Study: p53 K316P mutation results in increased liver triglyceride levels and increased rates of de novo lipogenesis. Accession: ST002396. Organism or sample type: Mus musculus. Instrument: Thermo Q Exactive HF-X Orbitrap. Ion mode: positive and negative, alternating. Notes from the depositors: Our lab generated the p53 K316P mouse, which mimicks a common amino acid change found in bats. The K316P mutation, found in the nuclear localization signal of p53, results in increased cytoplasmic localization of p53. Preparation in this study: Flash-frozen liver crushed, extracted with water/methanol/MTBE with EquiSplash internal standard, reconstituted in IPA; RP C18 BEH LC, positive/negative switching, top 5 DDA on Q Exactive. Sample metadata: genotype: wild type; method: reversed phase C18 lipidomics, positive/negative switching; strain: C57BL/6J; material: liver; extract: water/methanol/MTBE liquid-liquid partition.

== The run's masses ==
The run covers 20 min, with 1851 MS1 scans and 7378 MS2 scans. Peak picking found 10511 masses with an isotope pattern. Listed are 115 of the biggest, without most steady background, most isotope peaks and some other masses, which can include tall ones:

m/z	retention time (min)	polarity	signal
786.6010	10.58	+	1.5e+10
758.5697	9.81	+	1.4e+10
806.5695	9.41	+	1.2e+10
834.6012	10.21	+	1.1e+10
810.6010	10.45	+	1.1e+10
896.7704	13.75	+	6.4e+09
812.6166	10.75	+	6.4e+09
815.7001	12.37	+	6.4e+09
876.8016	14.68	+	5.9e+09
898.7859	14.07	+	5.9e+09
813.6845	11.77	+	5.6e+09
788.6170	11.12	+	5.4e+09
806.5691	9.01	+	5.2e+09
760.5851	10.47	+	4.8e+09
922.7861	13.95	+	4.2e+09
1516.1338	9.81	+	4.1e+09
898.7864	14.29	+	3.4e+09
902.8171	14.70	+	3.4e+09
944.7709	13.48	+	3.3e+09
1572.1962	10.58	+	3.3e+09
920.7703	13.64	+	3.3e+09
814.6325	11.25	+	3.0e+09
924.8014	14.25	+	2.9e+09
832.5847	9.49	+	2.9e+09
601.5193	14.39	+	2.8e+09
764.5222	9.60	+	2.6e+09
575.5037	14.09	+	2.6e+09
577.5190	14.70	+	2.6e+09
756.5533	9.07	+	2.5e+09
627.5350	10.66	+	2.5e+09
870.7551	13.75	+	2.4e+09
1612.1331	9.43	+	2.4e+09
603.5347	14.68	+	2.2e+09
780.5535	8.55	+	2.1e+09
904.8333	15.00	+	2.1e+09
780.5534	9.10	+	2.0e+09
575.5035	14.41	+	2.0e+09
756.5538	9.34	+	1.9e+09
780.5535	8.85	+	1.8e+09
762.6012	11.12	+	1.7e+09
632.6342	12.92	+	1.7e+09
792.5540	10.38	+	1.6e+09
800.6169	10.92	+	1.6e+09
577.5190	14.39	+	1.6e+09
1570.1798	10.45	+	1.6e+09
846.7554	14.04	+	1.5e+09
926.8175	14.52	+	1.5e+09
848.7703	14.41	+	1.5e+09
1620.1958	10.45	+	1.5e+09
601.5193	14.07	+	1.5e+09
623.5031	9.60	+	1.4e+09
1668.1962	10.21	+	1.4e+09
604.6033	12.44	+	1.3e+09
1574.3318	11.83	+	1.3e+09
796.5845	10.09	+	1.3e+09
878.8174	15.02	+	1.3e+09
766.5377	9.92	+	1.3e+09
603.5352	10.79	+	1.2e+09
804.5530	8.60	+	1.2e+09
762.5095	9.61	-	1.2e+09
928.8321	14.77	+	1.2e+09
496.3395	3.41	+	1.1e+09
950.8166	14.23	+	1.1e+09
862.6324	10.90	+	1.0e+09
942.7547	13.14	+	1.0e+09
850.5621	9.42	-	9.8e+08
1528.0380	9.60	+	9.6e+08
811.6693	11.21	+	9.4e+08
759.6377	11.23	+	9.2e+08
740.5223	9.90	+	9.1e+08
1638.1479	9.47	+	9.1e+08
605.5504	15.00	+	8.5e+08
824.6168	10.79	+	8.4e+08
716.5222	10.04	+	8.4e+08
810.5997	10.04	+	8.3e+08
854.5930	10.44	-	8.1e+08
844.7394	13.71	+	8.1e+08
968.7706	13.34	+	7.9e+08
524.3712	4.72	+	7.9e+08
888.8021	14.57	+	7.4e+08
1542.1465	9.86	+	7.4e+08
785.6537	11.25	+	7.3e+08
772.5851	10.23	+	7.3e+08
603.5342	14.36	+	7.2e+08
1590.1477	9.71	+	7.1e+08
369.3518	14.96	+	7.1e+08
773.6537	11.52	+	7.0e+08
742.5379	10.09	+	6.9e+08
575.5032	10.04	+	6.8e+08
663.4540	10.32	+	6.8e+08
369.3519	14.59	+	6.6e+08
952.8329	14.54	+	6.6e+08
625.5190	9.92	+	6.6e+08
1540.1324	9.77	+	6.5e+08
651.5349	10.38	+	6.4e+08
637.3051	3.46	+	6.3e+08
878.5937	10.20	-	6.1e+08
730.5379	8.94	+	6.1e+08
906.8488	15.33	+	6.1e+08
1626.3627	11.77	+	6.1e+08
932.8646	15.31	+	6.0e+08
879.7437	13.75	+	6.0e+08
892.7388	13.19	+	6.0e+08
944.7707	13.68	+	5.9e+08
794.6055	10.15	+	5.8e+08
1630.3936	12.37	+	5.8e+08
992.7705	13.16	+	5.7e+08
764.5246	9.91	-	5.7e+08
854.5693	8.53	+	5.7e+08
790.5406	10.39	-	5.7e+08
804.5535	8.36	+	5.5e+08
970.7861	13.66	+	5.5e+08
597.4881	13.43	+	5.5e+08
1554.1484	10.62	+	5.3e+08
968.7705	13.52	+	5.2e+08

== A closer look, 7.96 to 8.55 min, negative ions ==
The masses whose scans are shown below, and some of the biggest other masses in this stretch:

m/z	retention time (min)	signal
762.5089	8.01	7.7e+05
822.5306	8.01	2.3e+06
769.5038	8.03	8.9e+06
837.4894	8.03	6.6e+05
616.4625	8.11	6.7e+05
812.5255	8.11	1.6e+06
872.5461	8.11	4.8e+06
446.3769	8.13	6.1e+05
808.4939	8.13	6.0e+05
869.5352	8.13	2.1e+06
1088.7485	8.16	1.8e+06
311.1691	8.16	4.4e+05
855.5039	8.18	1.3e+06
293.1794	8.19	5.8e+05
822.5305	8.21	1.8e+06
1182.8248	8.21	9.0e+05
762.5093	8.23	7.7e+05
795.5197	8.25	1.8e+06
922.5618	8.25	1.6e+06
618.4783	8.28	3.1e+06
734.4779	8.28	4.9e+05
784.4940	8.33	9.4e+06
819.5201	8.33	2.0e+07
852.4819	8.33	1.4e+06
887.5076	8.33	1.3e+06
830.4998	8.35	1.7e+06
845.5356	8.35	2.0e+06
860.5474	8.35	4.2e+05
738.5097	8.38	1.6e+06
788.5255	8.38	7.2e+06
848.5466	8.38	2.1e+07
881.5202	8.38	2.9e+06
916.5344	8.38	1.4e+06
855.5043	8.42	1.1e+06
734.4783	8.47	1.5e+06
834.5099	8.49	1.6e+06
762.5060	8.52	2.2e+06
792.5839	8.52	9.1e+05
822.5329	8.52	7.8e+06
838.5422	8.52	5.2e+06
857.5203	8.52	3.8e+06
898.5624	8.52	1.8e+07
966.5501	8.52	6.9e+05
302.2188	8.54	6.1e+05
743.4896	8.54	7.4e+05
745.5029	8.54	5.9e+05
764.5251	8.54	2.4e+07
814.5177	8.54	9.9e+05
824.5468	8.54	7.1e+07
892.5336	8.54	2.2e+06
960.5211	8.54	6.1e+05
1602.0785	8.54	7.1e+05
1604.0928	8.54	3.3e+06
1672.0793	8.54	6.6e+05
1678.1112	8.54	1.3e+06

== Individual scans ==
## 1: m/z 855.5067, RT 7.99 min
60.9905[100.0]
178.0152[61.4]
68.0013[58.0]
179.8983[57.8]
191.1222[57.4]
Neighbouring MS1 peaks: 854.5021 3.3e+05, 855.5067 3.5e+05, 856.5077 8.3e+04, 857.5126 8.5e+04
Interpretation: Ion formula probably C45H76O13P-. This scan alone may not settle the call. Some main peaks are unassigned, so the spectrum may be mixed.

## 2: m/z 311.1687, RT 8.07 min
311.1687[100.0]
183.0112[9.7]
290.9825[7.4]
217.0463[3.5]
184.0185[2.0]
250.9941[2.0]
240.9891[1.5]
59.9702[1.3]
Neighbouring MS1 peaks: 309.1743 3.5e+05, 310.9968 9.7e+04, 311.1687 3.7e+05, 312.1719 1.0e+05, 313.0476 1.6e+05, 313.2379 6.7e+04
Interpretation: Ion C17H27O3S-, likely [M-H]- of C17H28O3S; structure open.

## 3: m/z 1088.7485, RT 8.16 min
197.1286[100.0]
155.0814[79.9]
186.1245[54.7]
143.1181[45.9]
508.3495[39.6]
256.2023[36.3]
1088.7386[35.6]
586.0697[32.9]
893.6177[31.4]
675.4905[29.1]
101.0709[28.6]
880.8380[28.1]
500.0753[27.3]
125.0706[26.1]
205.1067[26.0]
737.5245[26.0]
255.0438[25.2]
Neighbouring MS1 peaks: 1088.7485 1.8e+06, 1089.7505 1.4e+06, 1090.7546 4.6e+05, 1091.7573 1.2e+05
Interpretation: Ion formula probably C55H98N11O11-. This scan alone may not settle the call. Confidence 0.70.
Peak assignments:
  256.2023: C9H22N9-
  893.6177: C50H81N6O8-
  1088.7386: C55H98N11O11- (precursor)
Possible structures for C55H99N11O11 [M-H]- (probability):
  0.10 CCC1NC(=O)CN(C)C(=O)C(C(C)C)N(C)C(=O)C(CC(C)C)N(C)C(=O)C(CC(C)C)N(C)C(=O)C(C)NC(=O)C(C)NC(=O)C(CC(C)C)N(C)C(=O)C(C(C)C)NC(=O)C(CC(C)C)N(C)C(=O)CN(C)C1=O
  0.90 other

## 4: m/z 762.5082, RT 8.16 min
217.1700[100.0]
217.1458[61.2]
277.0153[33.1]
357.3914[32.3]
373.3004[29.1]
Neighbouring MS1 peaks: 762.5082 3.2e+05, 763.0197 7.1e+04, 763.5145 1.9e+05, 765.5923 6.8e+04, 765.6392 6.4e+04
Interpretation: Ion C43H73NO8P-, likely [M-H]- of C43H74NO8P; structure open. Confidence 0.73. Likely class: Glycerophospholipids. This scan alone may not settle the call.
Peak assignments:
  217.1458: C11H21O4-
  373.3004: C24H39NO2-•
Possible structures for C43H74NO8P [M-H]- (probability):
  0.16 CCC=CCC=CCC=CCC=CCC=CCCCC(=O)OC(COC(=O)CCCCCCCC=CCCCCCC)COP(=O)(O)OCCN(C)C
  0.05 CCC=CCC=CCC=CCC=CCC=CCCCC(=O)OCC(COP(=O)(O)OCCN(C)C)OC(=O)CCCCCCCC=CCCCCCC
  0.79 other

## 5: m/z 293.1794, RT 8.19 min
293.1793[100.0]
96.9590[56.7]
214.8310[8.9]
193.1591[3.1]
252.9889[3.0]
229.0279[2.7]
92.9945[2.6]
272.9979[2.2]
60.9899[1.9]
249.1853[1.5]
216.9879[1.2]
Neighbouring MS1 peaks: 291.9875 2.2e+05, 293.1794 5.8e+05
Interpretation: Ion C14H29O4S-, likely [M-H]- of C14H30O4S; structure open.

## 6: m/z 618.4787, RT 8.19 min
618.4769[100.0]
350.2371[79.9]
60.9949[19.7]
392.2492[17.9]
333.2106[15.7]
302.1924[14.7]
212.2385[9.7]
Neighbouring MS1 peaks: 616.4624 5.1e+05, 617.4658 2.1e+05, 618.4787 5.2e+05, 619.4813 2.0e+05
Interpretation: Ion C34H68NO6S-, likely [M-H]- of C34H69NO6S; structure open. Confidence 0.71. Likely class: Fatty Acyls.
Peak assignments:
  212.2385: C14H30N-
  333.2106: C17H33O4S-
  350.2371: C17H36NO4S-
  392.2492: C19H38NO5S-
  618.4769: C34H68NO6S- (precursor)
Possible structures for C34H69NO6S [M-H]- (probability):
  0.46 Sulfobacin A, CC(C)CCCCCCCCCCCC(O)CC(=O)NC(CS(=O)(=O)O)C(O)CCCCCCCCCCCC(C)C
  0.54 other

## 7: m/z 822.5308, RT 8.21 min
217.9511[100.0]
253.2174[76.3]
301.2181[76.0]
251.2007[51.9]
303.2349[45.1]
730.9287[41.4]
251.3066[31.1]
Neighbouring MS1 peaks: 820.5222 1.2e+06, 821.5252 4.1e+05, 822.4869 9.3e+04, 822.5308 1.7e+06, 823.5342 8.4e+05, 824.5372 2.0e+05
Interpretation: Likely the lipid PC 36:6 (C44H76NO8P, [M+HCOO]-). Confidence 0.82.
Peak assignments:
  253.2174: C16H29O2-
  301.2181: C20H29O2-
  303.2349: C20H31O2-

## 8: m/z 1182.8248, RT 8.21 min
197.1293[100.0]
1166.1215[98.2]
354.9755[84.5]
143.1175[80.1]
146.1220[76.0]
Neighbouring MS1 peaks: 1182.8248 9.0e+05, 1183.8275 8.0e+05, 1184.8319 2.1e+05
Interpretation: Ion formula probably C62H108N11O11-. This ion alone may not settle the call. Confidence 0.79.

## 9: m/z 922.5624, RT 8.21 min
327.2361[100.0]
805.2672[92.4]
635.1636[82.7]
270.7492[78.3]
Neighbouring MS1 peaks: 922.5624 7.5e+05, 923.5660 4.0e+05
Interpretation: Ion formula probably C53H81NO10P-. This scan alone may not settle the call. Some main peaks are unassigned, so the spectrum may be mixed.

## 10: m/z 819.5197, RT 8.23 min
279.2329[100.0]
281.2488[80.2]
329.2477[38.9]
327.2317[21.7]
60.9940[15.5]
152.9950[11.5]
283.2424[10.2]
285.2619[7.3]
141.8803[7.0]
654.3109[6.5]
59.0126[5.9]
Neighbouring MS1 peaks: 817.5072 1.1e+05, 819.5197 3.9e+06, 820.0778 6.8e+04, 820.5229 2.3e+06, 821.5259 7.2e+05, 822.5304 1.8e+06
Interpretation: Lipid: PG 40:7 (C46H77O10P, [M-H]-).
Peak assignments:
  60.9940: CHO3-
  279.2329: C18H31O2-
  281.2488: C18H33O2-
  327.2317: C15H36O5P-

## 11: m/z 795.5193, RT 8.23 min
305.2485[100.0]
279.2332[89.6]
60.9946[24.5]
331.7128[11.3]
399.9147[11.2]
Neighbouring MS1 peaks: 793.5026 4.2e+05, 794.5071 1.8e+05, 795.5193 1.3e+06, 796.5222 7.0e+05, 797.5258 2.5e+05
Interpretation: Ion C44H76O10P-, likely [M-H]- of C44H77O10P; structure open. Confidence 0.99. Likely class: Glycerophospholipids.
Peak assignments:
  279.2332: C18H31O2-
  305.2485: C20H33O2-

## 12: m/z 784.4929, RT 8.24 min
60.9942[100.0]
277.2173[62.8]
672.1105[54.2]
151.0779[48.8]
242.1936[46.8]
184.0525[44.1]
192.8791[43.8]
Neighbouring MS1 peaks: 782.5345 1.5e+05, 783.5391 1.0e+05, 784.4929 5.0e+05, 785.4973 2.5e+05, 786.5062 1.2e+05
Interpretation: Ion C45H71NO8P-, likely [M-H]- of C45H72NO8P; structure open. Confidence 0.84. Likely class: Glycerophospholipids. This scan alone may not settle the call.
Peak assignments:
  60.9942: CHO3-
  151.0779: C9H11O2-
  277.2173: C18H29O2-

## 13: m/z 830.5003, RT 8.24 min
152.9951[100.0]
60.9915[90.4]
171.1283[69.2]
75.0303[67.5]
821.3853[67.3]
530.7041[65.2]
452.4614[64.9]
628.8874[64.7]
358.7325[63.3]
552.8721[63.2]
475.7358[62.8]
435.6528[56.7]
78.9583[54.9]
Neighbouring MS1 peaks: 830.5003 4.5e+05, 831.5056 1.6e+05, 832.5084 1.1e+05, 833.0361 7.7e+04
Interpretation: Appears at about the same time as scan 12, and together they fit one molecule, C45H72NO8P, as [M-H]- there and [M+HCOO]- here. The ion is then C46H73NO10P-.

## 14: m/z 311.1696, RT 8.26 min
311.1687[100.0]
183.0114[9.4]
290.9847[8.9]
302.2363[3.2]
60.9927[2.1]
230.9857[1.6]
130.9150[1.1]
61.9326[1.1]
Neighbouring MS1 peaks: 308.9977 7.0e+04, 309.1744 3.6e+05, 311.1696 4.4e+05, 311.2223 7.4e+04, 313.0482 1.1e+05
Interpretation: The ion is C17H27O3S-. This scan alone may not settle the call.

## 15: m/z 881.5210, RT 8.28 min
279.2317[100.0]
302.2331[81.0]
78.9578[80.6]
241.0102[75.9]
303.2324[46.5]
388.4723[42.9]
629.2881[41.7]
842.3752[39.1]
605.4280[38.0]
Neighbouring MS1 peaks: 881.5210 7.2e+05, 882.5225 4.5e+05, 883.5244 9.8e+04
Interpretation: The ion is C47H78O13P-. This scan alone may not settle the call.

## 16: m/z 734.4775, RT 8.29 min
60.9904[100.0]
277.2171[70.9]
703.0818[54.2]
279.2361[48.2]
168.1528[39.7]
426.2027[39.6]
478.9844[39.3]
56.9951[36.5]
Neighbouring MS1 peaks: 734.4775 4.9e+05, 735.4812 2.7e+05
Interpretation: Ion formula probably C41H69NO8P-. Some main peaks are unassigned, so the spectrum may be mixed.

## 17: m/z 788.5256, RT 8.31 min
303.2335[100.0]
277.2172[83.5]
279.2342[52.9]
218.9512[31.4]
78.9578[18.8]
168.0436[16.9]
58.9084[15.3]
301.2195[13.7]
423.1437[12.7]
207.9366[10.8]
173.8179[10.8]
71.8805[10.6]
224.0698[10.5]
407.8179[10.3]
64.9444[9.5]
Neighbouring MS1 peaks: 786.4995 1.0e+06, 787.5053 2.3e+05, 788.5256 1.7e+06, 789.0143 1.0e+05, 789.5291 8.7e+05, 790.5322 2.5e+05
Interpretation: Ion C45H75NO8P-, likely [M-H]- of C45H76NO8P; structure open. Confidence 0.75. Likely class: Glycerophospholipids.
Peak assignments:
  168.0436: C4H11NO4P-
  224.0698: C7H15NO5P-
  277.2172: C18H29O2-
  279.2342: C18H31O2-
  301.2195: C20H29O2-
  303.2335: C20H31O2-
Possible structures for C45H76NO8P [M-H]- (probability):
  0.15 CCC=CCC=CCC=CCCCCCCCC(=O)OCC(COP(=O)(O)OCCN(C)C)OC(=O)CCCC=CCC=CCC=CCC=CCCCCC
  0.13 CCC=CCC=CCC=CCC=CCCCCCCC(=O)OCC(COP(=O)(O)OCCN(C)C)OC(=O)CCCCCCCC=CCC=CCC=CCC
  0.72 other

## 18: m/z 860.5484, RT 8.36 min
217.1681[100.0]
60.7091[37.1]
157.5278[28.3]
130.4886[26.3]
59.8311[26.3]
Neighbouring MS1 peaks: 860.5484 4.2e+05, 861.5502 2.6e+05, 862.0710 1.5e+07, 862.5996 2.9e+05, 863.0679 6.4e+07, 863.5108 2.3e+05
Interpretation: Ion formula probably C48H79NO10P-. This scan alone may not settle the call. Some main peaks are unassigned, so the spectrum may be mixed.

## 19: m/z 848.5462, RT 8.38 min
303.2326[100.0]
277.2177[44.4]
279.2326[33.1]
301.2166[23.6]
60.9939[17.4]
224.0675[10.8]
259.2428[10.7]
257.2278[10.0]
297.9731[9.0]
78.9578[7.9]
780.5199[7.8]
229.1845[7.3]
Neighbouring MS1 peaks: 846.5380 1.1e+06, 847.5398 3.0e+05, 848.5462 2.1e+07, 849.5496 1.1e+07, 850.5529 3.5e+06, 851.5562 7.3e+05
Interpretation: Ion C47H79NO10P-, likely [M+HCOO]- of C46H78NO8P; structure open. Confidence 0.76. Likely class: Glycerophospholipids.
Peak assignments:
  60.9939: CHO3-
  257.2278: C19H29-
  259.2428: C19H31-
  277.2177: C18H29O2-
  303.2326: C20H31O2-
  780.5199: C43H75NO9P-

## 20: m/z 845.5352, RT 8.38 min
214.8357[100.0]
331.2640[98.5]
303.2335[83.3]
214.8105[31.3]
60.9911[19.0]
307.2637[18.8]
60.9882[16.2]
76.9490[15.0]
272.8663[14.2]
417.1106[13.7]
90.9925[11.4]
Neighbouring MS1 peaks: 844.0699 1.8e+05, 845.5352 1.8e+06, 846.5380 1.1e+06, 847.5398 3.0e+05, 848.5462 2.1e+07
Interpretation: The ion is C48H78O10P-.

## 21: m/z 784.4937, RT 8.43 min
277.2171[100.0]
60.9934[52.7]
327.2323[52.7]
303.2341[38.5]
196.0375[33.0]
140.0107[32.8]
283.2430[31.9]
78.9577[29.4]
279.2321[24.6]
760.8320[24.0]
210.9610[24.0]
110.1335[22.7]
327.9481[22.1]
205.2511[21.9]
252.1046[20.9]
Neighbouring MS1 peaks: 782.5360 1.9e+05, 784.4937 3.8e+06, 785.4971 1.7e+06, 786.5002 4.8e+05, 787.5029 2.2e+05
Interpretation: phosphatidylethanolamine; PE 18:3_22:6; C45H72NO8P; [M-H]-.
Peak assignments:
  60.9934: CHO3-
  196.0375: C9H8O5-•
  252.1046: C16H14NO2-
  277.2171: C18H29O2-
  283.2430: C21H31-
  303.2341: C20H31O2-
  327.2323: C15H36O5P-

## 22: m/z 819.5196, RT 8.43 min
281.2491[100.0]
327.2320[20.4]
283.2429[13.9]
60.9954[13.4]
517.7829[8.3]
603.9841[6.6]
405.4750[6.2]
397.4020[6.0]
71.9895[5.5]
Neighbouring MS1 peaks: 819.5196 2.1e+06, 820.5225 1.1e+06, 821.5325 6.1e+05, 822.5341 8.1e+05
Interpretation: Ion C46H76O10P-, likely [M-H]- of C46H77O10P; structure open. Confidence 0.97. Likely class: Glycerophospholipids.
Peak assignments:
  281.2491: C18H33O2-
  283.2429: C21H31-
  327.2320: C15H36O5P-

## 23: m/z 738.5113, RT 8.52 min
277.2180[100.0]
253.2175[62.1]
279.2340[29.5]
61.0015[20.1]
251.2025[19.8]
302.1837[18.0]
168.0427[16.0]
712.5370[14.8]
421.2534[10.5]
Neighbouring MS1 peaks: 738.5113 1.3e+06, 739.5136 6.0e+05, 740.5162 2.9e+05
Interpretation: Ion C41H73NO8P-, likely [M-H]- of C41H74NO8P; structure open. Confidence 0.95. Likely class: Glycerophospholipids.
Peak assignments:
  168.0427: C8H8O4-•
  251.2025: C16H27O2-
  253.2175: C16H29O2-
  277.2180: C18H29O2-
  279.2340: C18H31O2-
  421.2534: C24H38O4P-
Possible structures for C41H74NO8P [M-H]- (probability):
  0.23 CCC=CCC=CCC=CCCCCCCCC(=O)OC(COC(=O)CCCCCCCC=CCCCCCC)COP(=O)(O)OCCN(C)C
  0.16 CCC=CCC=CCC=CCCCCCCCC(=O)OCC(COP(=O)(O)OCCN(C)C)OC(=O)CCCCCCCC=CCCCCCC
  0.61 other

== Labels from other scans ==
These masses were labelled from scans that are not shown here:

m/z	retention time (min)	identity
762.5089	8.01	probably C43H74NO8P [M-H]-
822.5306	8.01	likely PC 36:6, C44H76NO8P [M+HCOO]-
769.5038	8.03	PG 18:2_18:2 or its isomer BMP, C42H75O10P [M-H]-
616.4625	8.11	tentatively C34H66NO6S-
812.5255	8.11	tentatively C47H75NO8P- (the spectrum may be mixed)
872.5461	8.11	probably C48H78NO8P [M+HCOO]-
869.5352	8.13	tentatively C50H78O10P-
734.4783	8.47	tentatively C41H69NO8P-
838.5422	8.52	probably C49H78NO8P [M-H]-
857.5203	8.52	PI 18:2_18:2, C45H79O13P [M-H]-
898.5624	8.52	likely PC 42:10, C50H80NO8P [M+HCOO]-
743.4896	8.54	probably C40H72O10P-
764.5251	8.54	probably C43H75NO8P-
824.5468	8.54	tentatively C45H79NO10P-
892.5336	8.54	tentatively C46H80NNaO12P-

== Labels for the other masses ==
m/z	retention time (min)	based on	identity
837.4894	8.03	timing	probably [M-H+HCOONa]- of the molecule that gives 769.5038 (PG 18:2_18:2 or its isomer BMP)
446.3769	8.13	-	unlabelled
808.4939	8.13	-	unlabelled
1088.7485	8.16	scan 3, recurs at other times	tentatively C55H98N11O11- (perhaps background, or a peak's tail)
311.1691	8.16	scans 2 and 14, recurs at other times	probably C17H28O3S [M-H]- (perhaps background, or a peak's tail)
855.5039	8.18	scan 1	tentatively C45H76O13P- (the spectrum may be mixed)
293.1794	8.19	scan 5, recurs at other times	probably C14H30O4S [M-H]- (perhaps background, or a peak's tail)
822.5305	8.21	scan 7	likely PC 36:6, C44H76NO8P [M+HCOO]-
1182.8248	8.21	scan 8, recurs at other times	tentatively C62H108N11O11- (perhaps background, or a peak's tail)
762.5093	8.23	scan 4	probably C43H74NO8P [M-H]-
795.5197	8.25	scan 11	probably C44H77O10P [M-H]-
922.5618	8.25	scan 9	tentatively C53H81NO10P- (the spectrum may be mixed)
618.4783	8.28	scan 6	probably C34H69NO6S [M-H]-
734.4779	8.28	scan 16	tentatively C41H69NO8P- (the spectrum may be mixed)
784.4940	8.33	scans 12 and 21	PE 18:3_22:6, C45H72NO8P [M-H]-
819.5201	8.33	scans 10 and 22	PG 40:7 or its isomer BMP, C46H77O10P [M-H]-
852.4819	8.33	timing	probably [M-H+HCOONa]- of the molecule that gives 784.4940 (PE 18:3_22:6)
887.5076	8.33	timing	probably [M-H+HCOONa]- of the molecule that gives 819.5201 (PG 40:7 or its isomer BMP)
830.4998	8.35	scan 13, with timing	probably [M+HCOO]- of the molecule that gives 784.4940 (PE 18:3_22:6)
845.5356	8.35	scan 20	probably C48H78O10P-
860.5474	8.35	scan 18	tentatively C48H79NO10P- (the spectrum may be mixed)
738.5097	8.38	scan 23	probably C41H74NO8P [M-H]-
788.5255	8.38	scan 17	probably C45H76NO8P [M-H]-
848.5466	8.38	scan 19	probably C46H78NO8P [M+HCOO]-
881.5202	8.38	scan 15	probably C47H78O13P-
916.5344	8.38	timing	probably [M+HCOO+HCOONa]- of the molecule that gives 848.5466 (C46H78NO8P)
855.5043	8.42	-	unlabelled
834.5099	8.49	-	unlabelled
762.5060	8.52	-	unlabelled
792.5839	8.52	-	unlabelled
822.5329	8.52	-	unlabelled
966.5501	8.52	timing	probably [M+HCOO+HCOONa]- of the molecule that gives 898.5624 (likely PC 42:10)
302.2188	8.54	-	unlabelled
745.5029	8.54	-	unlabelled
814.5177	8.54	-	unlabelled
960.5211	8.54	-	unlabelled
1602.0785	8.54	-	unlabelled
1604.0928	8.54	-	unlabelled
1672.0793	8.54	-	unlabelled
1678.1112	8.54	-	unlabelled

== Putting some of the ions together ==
- At 8.03 min, 2 masses probably come from one molecule, PG 18:2_18:2 or its isomer BMP (C42H75O10P): 769.5038 [M-H]- and 837.4894 [M-H+HCOONa]-.
- At 8.33 min, 2 masses probably come from one molecule, PG 40:7 or its isomer BMP (C46H77O10P): 819.5201 [M-H]- and 887.5076 [M-H+HCOONa]-.
- At 8.33 min, 3 masses probably come from one molecule, PE 18:3_22:6 (C45H72NO8P): 784.4940 [M-H]-, 830.4998 [M+HCOO]- and 852.4819 [M-H+HCOONa]-.
- At 8.38 min, 2 masses probably come from one molecule, C46H78NO8P: 848.5466 [M+HCOO]- and 916.5344 [M+HCOO+HCOONa]-.
- At 8.52 min, 2 masses probably come from one molecule, likely PC 42:10 (C50H80NO8P): 898.5624 [M+HCOO]- and 966.5501 [M+HCOO+HCOONa]-.